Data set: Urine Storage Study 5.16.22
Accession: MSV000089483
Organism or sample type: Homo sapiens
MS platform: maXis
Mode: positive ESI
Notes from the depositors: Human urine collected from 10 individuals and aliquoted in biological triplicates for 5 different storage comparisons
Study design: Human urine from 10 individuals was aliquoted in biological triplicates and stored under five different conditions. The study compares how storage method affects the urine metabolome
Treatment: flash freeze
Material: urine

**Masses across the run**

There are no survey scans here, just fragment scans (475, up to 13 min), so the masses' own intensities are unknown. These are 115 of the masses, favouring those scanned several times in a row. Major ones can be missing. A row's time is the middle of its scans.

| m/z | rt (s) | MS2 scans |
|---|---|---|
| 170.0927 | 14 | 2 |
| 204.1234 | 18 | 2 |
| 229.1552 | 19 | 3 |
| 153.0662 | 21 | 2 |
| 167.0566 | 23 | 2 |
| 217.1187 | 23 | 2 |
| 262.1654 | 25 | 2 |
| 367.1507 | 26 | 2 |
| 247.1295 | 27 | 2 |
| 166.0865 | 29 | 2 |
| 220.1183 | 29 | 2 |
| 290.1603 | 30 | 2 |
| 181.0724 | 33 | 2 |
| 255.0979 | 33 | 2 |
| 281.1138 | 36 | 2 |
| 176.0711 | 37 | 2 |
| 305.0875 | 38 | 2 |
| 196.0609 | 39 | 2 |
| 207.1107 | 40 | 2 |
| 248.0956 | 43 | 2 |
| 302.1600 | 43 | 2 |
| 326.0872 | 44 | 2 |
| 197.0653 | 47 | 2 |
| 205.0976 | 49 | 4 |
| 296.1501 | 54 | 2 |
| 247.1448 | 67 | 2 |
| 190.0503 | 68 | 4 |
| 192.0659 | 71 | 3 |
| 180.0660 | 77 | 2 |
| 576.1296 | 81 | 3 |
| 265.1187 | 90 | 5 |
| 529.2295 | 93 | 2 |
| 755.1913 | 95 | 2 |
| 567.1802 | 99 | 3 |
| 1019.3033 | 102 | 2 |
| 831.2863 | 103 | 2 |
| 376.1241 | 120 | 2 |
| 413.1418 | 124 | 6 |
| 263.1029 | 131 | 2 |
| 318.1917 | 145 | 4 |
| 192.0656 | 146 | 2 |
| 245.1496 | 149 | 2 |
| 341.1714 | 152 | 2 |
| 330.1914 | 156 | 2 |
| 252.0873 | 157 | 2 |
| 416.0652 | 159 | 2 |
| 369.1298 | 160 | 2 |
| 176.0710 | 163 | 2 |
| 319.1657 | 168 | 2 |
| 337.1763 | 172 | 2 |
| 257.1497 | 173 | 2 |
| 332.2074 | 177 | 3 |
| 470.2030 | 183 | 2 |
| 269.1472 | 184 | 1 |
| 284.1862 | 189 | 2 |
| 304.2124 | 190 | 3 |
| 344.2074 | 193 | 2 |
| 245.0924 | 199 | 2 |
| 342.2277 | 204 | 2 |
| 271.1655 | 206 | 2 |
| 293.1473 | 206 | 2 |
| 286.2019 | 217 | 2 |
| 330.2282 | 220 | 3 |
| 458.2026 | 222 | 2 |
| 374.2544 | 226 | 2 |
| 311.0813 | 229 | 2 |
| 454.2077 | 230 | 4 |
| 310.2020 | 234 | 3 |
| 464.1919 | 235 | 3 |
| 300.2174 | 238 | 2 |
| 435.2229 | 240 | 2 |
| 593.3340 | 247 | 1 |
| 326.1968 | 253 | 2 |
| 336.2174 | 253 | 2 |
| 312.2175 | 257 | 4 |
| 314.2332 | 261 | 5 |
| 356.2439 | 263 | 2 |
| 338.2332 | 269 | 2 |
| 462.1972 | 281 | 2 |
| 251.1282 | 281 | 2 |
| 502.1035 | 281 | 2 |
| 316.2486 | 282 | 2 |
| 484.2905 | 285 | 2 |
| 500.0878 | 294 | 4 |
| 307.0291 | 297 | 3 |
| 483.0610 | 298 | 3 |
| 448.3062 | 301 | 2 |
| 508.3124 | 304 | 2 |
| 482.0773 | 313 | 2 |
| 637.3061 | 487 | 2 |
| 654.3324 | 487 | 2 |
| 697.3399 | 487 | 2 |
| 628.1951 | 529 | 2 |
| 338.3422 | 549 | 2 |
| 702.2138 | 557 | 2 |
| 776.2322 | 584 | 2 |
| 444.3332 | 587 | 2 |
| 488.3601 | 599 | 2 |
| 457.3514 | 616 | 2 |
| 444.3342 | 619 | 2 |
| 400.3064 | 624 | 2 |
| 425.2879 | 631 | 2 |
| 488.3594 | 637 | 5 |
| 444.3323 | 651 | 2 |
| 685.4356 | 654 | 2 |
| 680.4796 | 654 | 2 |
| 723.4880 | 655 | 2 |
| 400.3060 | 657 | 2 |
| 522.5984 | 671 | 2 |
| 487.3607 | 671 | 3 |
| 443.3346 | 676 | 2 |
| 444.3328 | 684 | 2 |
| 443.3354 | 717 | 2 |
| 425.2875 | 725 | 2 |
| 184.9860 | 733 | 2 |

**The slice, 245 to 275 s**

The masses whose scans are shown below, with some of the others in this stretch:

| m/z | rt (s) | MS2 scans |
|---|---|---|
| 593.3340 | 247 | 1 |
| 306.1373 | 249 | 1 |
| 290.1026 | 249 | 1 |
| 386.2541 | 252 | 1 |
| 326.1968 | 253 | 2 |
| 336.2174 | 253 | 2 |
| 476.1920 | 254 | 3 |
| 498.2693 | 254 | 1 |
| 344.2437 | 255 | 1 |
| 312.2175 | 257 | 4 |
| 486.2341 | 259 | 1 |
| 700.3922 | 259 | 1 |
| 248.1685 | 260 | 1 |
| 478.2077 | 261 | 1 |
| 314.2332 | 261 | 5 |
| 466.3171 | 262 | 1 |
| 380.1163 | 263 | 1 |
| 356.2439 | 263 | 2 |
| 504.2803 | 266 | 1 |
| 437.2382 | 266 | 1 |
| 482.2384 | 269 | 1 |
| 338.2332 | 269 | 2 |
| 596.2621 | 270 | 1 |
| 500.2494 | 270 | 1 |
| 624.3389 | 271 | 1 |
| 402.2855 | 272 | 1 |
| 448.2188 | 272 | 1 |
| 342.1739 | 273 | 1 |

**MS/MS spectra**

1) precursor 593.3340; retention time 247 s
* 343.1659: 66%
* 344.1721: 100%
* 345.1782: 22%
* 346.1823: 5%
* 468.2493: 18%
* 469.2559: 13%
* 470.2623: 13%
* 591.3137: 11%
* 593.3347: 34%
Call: Ion C33H45N4O6+, likely [M+H]+ of C33H44N4O6; structure open.

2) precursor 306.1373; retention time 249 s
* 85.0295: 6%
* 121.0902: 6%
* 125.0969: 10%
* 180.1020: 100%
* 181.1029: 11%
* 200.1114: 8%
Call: Ion C13H24NO5S+, likely [M+H]+ of C13H23NO5S; structure open. A better scan would help confirm this.
Fragment ions:
  200.1114 C10H18NOS+
  180.1020 C10H14NO2+
  125.0969 C8H13O+

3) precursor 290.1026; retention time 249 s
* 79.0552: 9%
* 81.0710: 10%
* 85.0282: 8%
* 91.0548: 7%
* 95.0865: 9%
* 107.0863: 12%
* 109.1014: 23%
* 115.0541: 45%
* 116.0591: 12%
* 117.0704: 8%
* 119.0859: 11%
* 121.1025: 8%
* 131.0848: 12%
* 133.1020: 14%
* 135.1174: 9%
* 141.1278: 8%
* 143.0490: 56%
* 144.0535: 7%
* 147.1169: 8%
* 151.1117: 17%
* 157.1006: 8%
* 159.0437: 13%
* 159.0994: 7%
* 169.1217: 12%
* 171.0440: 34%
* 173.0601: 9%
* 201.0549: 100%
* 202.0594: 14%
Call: The ion is C15H16NO5+. Class: Carboxylic acids and derivatives.
Fragment ions:
  201.0549 C12H9O3+
  173.0601 C11H9O2+
  171.0440 C11H7O2+
  159.0437 C10H7O2+
  157.1006 C12H13+
  143.0490 C10H7O+
  133.1020 C10H13+
  131.0848 C10H11+
  119.0859 C9H11+
  117.0704 C9H9+
  115.0541 C9H7+
  107.0863 C8H11+
  95.0865 C7H11+
  91.0548 C7H7+
  85.0282 C4H5O2+
  79.0552 C6H7+

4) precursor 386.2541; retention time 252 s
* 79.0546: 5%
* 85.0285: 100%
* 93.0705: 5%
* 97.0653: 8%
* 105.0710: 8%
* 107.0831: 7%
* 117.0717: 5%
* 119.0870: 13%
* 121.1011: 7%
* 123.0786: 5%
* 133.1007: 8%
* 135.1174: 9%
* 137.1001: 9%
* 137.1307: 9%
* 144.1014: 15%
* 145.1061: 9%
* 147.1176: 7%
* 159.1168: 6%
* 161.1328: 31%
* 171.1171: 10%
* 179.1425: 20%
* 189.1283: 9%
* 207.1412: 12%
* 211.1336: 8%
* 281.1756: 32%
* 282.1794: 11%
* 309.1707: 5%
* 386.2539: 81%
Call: Lipid: CAR 13:2;O2 (C20H35NO6, [M+H]+).
Fragment ions:
  386.2539 precursor
  309.1707 C17H25O5+
  281.1756 C16H25O4+
  211.1336 C12H19O3+
  189.1283 C13H17O+
  179.1425 C12H19O+
  171.1171 C13H15+
  161.1328 C12H17+
  159.1168 C12H15+
  147.1176 C11H15+
  144.1014 C7H14NO2+
  135.1174 C10H15+
  133.1007 C10H13+
  121.1011 C9H13+
  105.0710 C8H9+
  97.0653 C6H9O+
  93.0705 C7H9+
  85.0285 C4H5O2+
  79.0546 C6H7+

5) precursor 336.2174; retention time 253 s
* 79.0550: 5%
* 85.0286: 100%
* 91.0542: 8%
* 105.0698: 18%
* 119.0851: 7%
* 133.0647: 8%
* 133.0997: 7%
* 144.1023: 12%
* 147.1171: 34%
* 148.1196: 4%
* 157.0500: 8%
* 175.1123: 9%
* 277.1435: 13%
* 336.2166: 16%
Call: A weak lead: CAR 12:4, C19H29NO4, [M+H]+.
Fragment ions:
  336.2166 precursor
  277.1435 C16H21O4+
  175.1123 C12H15O+
  157.0500 C7H9O4+
  147.1171 C11H15+
  144.1023 C7H14NO2+
  133.0647 C9H9O+
  119.0851 C9H11+
  105.0698 C8H9+
  91.0542 C7H7+
  85.0286 C4H5O2+
  79.0550 C6H7+

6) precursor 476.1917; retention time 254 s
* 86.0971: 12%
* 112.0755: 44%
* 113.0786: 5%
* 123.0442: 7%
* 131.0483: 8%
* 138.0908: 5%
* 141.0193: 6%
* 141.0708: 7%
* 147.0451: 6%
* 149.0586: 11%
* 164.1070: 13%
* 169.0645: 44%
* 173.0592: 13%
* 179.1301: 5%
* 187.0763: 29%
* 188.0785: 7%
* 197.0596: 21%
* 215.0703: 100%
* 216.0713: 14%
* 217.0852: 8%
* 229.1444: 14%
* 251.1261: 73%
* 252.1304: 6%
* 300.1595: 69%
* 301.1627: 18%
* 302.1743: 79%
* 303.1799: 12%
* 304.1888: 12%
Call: Tentative composition C24H30NO9+.
Fragment ions:
  300.1595 C18H22NO3+
  229.1444 C12H21O4+
  217.0852 C13H13O3+
  215.0703 C13H11O3+
  197.0596 C13H9O2+
  187.0763 C12H11O2+
  173.0592 C11H9O2+
  169.0645 C12H9O+
  164.1070 C10H14NO+
  147.0451 C9H7O2+
  141.0708 C11H9+
  141.0193 C6H5O4+
  138.0908 C8H12NO+
  131.0483 C9H7O+
  123.0442 C7H7O2+
  112.0755 C6H10NO+
  86.0971 C5H12N+

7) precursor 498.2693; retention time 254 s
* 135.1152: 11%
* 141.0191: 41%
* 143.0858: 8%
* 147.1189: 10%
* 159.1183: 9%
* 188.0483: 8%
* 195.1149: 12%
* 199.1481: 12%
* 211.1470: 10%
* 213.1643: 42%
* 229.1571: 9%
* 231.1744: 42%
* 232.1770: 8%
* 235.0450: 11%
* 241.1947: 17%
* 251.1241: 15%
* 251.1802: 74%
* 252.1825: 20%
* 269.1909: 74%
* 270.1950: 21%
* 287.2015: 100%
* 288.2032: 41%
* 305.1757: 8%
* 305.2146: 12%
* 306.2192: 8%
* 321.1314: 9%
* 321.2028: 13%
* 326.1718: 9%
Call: Ion C25H40NO9+, likely [M+NH4]+ of C25H36O9; structure open. Class: Steroids and steroid derivatives.
Fragment ions:
  305.2146 C22H27N+•
  305.1757 C18H25O4+
  287.2015 C19H27O2+
  269.1909 C19H25O+
  251.1802 C19H23+
  241.1947 C18H25+
  235.0450 C8H11O8+
  231.1744 C16H23O+
  213.1643 C16H21+
  199.1481 C15H19+
  143.0858 C11H11+
  141.0191 C6H5O4+
Candidates for C25H36O9 [M+NH4]+, with the chance of each:
  11-Oxo-androsterone glucuronide, CC12CC(=O)C3C(CCC4CC(OC5OC(C(=O)O)C(O)C(O)C5O)CCC43C)C1CCC2=O: 10%
  something else: 90%

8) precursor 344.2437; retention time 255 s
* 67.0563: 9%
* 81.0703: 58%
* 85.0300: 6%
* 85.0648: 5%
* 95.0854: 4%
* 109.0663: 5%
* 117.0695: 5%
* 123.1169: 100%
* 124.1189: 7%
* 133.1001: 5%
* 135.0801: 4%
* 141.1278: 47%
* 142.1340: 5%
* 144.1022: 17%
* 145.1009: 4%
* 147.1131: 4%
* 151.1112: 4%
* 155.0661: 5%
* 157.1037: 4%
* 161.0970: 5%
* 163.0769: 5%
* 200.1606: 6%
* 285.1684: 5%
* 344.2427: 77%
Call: Ion C18H34NO5+, likely [M+H]+ of C18H33NO5; structure open.
Fragment ions:
  344.2427 precursor
  161.0970 C11H13O+
  151.1112 C10H15O+
  145.1009 C11H13+
  144.1022 C7H14NO2+
  141.1278 C9H17O+
  135.0801 C9H11O+
  123.1169 C9H15+
  117.0695 C9H9+
  95.0854 C7H11+
  85.0648 C5H9O+
  81.0703 C6H9+

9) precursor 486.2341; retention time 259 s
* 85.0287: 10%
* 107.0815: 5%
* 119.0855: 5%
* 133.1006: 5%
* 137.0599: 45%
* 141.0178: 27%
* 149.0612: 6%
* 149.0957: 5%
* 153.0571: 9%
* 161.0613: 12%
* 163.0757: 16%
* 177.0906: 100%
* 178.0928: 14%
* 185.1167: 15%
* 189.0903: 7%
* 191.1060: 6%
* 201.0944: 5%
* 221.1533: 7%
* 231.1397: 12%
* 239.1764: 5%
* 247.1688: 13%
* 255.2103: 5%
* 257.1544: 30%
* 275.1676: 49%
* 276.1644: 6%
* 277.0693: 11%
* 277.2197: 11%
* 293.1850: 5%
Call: The ion is C23H36NO10+.
Fragment ions:
  275.1676 C20H21N+•
  257.1544 C17H21O2+
  255.2103 C19H27+
  247.1688 C16H23O2+
  221.1533 C14H21O2+
  191.1060 C12H15O2+
  189.0903 C12H13O2+
  185.1167 C10H17O3+
  177.0906 C11H13O2+
  163.0757 C10H11O2+
  149.0957 C10H13O+
  141.0178 C6H5O4+
  137.0599 C8H9O2+
  133.1006 C10H13+
  119.0855 C9H11+
  85.0287 C4H5O2+

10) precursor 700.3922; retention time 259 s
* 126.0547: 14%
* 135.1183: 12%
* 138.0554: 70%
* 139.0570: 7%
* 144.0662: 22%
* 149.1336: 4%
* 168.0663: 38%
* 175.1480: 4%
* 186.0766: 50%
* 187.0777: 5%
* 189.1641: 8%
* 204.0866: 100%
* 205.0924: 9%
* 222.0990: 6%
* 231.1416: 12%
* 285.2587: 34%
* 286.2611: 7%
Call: The ion is C35H58NO13+. Class: Steroids and steroid derivatives.
Fragment ions:
  285.2587 C21H33+
  204.0866 C8H14NO5+
  189.1641 C14H21+
  186.0766 C8H12NO4+
  175.1480 C13H19+
  168.0663 C8H10NO3+
  149.1336 C11H17+
  144.0662 C6H10NO3+
  138.0554 C7H8NO2+
  126.0547 C6H8NO2+

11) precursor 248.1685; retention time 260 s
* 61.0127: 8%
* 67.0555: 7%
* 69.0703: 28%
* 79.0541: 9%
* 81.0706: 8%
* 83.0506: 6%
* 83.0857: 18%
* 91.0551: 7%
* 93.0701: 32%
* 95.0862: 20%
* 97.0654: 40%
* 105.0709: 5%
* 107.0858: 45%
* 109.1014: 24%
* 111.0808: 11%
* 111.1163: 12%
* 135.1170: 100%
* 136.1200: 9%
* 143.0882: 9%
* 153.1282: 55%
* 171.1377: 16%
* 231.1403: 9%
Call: Tentative composition C12H26NO2S+. This ion alone may not settle the call.
Fragment ions:
  171.1377 C10H19O2+
  153.1282 C10H17O+
  143.0882 C8H15S+
  135.1170 C10H15+
  111.1163 C8H15+
  111.0808 C7H11O+
  109.1014 C8H13+
  107.0858 C8H11+
  105.0709 C8H9+
  97.0654 C6H9O+
  95.0862 C7H11+
  93.0701 C7H9+
  91.0551 C7H7+
  83.0857 C6H11+
  81.0706 C6H9+
  79.0541 C6H7+
  69.0703 C5H9+

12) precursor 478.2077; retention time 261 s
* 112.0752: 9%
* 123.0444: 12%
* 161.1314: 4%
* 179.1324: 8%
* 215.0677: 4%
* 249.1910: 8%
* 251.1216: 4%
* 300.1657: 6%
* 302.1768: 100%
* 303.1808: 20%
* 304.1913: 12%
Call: Tentative composition C24H32NO9+.

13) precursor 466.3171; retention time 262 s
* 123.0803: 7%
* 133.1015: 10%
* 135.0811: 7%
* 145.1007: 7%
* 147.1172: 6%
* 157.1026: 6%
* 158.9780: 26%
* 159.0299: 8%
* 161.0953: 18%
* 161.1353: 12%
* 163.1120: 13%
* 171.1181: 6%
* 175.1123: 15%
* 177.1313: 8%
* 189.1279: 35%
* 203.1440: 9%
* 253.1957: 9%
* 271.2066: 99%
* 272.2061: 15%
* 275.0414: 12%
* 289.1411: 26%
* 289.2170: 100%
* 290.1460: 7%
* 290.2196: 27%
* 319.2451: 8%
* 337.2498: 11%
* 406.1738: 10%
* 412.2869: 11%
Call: Ion C26H44NO6+, likely [M+NH4]+ of C26H40O6; structure open. Class: Prenol lipids.
Fragment ions:
  289.2170 C19H29O2+
  271.2066 C19H27O+
  253.1957 C19H25+
  203.1440 C14H19O+
  189.1279 C13H17O+
  175.1123 C12H15O+
  163.1120 C11H15O+
  159.0299 C6H7O5+
  147.1172 C11H15+
  145.1007 C11H13+
  135.0811 C9H11O+
  133.1015 C10H13+
  123.0803 C8H11O+

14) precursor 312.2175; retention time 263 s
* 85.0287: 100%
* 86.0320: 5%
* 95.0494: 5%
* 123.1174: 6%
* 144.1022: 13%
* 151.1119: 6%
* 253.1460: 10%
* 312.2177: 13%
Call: A weak lead: CAR 10:2, C17H29NO4, [M+H]+.
Fragment ions:
  312.2177 precursor
  151.1119 C10H15O+
  144.1022 C7H14NO2+
  123.1174 C9H15+
  95.0494 C6H7O+
  85.0287 C4H5O2+

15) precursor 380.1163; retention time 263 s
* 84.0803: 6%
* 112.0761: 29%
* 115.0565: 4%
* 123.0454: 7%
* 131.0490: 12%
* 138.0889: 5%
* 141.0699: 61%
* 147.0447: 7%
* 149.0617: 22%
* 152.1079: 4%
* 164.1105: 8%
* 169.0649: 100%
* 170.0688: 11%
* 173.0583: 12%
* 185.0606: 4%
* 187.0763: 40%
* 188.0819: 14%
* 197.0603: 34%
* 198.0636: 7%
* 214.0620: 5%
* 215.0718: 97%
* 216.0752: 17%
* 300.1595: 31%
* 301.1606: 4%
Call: Ion C18H22NO6S+, likely [M+H]+ of C18H21NO6S; structure open.
Fragment ions:
  300.1595 C18H22NO3+
  197.0603 C13H9O2+
  187.0763 C12H11O2+
  185.0606 C12H9O2+
  169.0649 C12H9O+
  152.1079 C9H14NO+
  147.0447 C9H7O2+
  141.0699 C11H9+
  131.0490 C9H7O+
  112.0761 C6H10NO+
  84.0803 C5H10N+

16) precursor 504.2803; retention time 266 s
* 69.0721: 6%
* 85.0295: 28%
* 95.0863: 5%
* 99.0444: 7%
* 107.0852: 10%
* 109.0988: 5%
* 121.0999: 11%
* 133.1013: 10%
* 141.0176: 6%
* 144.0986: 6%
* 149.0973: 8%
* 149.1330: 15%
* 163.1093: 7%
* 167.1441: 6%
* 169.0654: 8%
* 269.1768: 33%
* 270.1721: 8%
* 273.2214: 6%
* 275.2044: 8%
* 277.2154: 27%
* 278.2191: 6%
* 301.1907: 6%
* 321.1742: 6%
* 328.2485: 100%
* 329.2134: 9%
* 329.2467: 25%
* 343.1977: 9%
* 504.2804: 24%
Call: Losses from the precursor: C6H8O6 to 328.2485. Low-mass fragments fit 149.1330 C11H17+, 133.1013 C10H13+, 107.0852 C8H11+, 99.0444 C5H7O2+.

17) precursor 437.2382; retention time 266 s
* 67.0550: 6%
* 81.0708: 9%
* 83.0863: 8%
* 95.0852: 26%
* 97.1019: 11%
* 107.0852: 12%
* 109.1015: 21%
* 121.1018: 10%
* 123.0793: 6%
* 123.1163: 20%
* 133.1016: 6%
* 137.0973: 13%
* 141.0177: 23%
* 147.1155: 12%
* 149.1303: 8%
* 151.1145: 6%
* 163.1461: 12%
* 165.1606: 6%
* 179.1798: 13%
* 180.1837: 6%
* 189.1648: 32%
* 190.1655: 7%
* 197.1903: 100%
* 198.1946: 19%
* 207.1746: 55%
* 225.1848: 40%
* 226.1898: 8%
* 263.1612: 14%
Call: Ion C20H37O10+, likely [M+H]+ of C20H36O10; structure open. Class: Fatty Acyls.
Fragment ions:
  225.1848 C14H25O2+
  207.1746 C14H23O+
  197.1903 C13H25O+
  189.1648 C14H21+
  179.1798 C13H23+
  141.0177 C6H5O4+
  133.1016 C10H13+
  123.1163 C9H15+
  121.1018 C9H13+
  109.1015 C8H13+
  107.0852 C8H11+
  97.1019 C7H13+
  95.0852 C7H11+
  83.0863 C6H11+
  81.0708 C6H9+
  67.0550 C5H7+

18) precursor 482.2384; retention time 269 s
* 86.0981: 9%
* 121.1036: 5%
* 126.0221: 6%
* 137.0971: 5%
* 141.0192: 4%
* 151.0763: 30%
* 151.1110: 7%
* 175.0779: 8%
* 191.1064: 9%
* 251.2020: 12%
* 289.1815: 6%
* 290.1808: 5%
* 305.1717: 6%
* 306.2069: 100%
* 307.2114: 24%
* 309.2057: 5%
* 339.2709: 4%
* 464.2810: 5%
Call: Tentative composition C24H36NO9+. This ion alone may not settle the call.
Fragment ions:
  309.2057 C18H29O4+
  306.2069 C18H28NO3+
  191.1064 C12H15O2+
  151.1110 C10H15O+
  151.0763 C9H11O2+
  141.0192 C6H5O4+
  137.0971 C9H13O+

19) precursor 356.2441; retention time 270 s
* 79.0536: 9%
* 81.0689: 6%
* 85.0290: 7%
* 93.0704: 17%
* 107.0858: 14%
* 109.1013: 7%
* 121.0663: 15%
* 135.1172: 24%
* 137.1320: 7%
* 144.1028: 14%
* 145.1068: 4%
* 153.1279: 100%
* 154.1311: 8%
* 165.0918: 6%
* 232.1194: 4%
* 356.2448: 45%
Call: Ion C19H34NO5+, likely [M+H]+ of C19H33NO5; structure open. Class: Fatty Acyls.
Fragment ions:
  356.2448 precursor
  165.0918 C10H13O2+
  153.1279 C10H17O+
  144.1028 C7H14NO2+
  137.1320 C10H17+
  135.1172 C10H15+
  109.1013 C8H13+
  107.0858 C8H11+
  93.0704 C7H9+
  85.0290 C4H5O2+
  79.0536 C6H7+

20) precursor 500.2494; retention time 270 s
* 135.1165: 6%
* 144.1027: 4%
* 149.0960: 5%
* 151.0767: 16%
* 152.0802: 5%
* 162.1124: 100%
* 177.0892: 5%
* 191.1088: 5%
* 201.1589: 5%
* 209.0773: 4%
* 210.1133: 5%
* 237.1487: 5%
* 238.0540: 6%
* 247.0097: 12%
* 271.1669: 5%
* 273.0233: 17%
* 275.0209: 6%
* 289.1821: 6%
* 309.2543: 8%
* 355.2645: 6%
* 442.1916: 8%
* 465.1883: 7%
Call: The ion is C24H38NO10+. A better scan would help confirm this.
Fragment ions:
  247.0097 C8H7O9+
  237.1487 C14H21O3+
  210.1133 C11H16NO3+
  162.1124 C7H16NO3+
  149.0960 C10H13O+
  135.1165 C10H15+

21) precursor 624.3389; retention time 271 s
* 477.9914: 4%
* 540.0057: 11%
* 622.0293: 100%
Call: Tentative composition C32H50NO11+. A better scan would help confirm this. Some main peaks are unassigned, so the spectrum may be mixed.

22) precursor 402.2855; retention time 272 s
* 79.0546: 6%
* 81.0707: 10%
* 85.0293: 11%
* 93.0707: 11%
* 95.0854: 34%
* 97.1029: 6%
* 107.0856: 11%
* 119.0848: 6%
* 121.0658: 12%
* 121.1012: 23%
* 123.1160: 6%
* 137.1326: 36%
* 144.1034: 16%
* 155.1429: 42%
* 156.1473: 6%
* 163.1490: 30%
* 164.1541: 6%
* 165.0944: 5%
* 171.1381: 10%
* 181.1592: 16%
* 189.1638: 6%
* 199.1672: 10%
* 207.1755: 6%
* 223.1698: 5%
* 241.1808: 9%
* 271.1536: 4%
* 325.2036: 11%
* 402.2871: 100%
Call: The ion is C21H40NO6+.
Fragment ions:
  402.2871 precursor
  271.1536 C14H23O5+
  241.1808 C14H25O3+
  223.1698 C14H23O2+
  207.1755 C14H23O+
  189.1638 C14H21+
  181.1592 C12H21O+
  171.1381 C10H19O2+
  163.1490 C12H19+
  155.1429 C10H19O+
  137.1326 C10H17+
  123.1160 C9H15+
  121.1012 C9H13+
  121.0658 C8H9O+
  119.0848 C9H11+
  107.0856 C8H11+
  95.0854 C7H11+
  93.0707 C7H9+
  85.0293 C4H5O2+
  81.0707 C6H9+
  79.0546 C6H7+

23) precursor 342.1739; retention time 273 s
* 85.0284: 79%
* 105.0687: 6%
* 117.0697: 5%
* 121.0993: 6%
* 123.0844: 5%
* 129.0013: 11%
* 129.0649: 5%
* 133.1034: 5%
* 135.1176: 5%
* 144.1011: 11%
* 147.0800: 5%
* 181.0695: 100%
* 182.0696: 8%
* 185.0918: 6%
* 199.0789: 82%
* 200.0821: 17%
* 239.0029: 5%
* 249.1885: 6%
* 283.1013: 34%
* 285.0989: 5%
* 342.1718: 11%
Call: Losses from the precursor: C3H9N to 283.1013. Low-mass fragments fit 85.0284 C4H5O2+.

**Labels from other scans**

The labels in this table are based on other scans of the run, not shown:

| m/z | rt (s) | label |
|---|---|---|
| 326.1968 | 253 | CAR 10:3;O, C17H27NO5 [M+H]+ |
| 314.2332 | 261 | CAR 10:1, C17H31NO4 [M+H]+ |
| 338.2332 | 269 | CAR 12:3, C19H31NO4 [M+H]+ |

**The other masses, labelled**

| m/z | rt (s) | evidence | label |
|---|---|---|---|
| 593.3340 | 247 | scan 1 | probably C33H44N4O6 [M+H]+ |
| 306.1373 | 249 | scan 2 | probably C13H23NO5S [M+H]+ |
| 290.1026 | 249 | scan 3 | C15H16NO5+ |
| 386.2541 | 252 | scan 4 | CAR 13:2;O2, C20H35NO6 [M+H]+ |
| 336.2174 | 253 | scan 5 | tentatively CAR 12:4, C19H29NO4 [M+H]+ |
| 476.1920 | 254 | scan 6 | tentatively C24H30NO9+ |
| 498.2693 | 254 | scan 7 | probably C25H36O9 [M+NH4]+ |
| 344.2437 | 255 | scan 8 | probably C18H33NO5 [M+H]+ |
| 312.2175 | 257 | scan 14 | tentatively CAR 10:2, C17H29NO4 [M+H]+ |
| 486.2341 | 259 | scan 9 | C23H36NO10+ |
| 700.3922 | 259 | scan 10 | C35H58NO13+ |
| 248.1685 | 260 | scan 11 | tentatively C12H26NO2S+ |
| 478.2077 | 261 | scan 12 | tentatively C24H32NO9+ |
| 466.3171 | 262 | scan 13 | probably C26H40O6 [M+NH4]+ |
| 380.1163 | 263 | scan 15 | probably C18H21NO6S [M+H]+ |
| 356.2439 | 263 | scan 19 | probably C19H33NO5 [M+H]+ |
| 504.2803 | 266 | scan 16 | unlabelled |
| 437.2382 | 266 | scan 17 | probably C20H36O10 [M+H]+ |
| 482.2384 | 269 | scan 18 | tentatively C24H36NO9+ |
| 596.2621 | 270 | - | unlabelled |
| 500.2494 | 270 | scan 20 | probably C24H38NO10+ |
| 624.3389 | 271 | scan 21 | tentatively C32H50NO11+ (the spectrum may be mixed) |
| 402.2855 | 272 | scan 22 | C21H40NO6+ |
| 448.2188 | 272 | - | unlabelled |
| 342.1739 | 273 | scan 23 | unlabelled |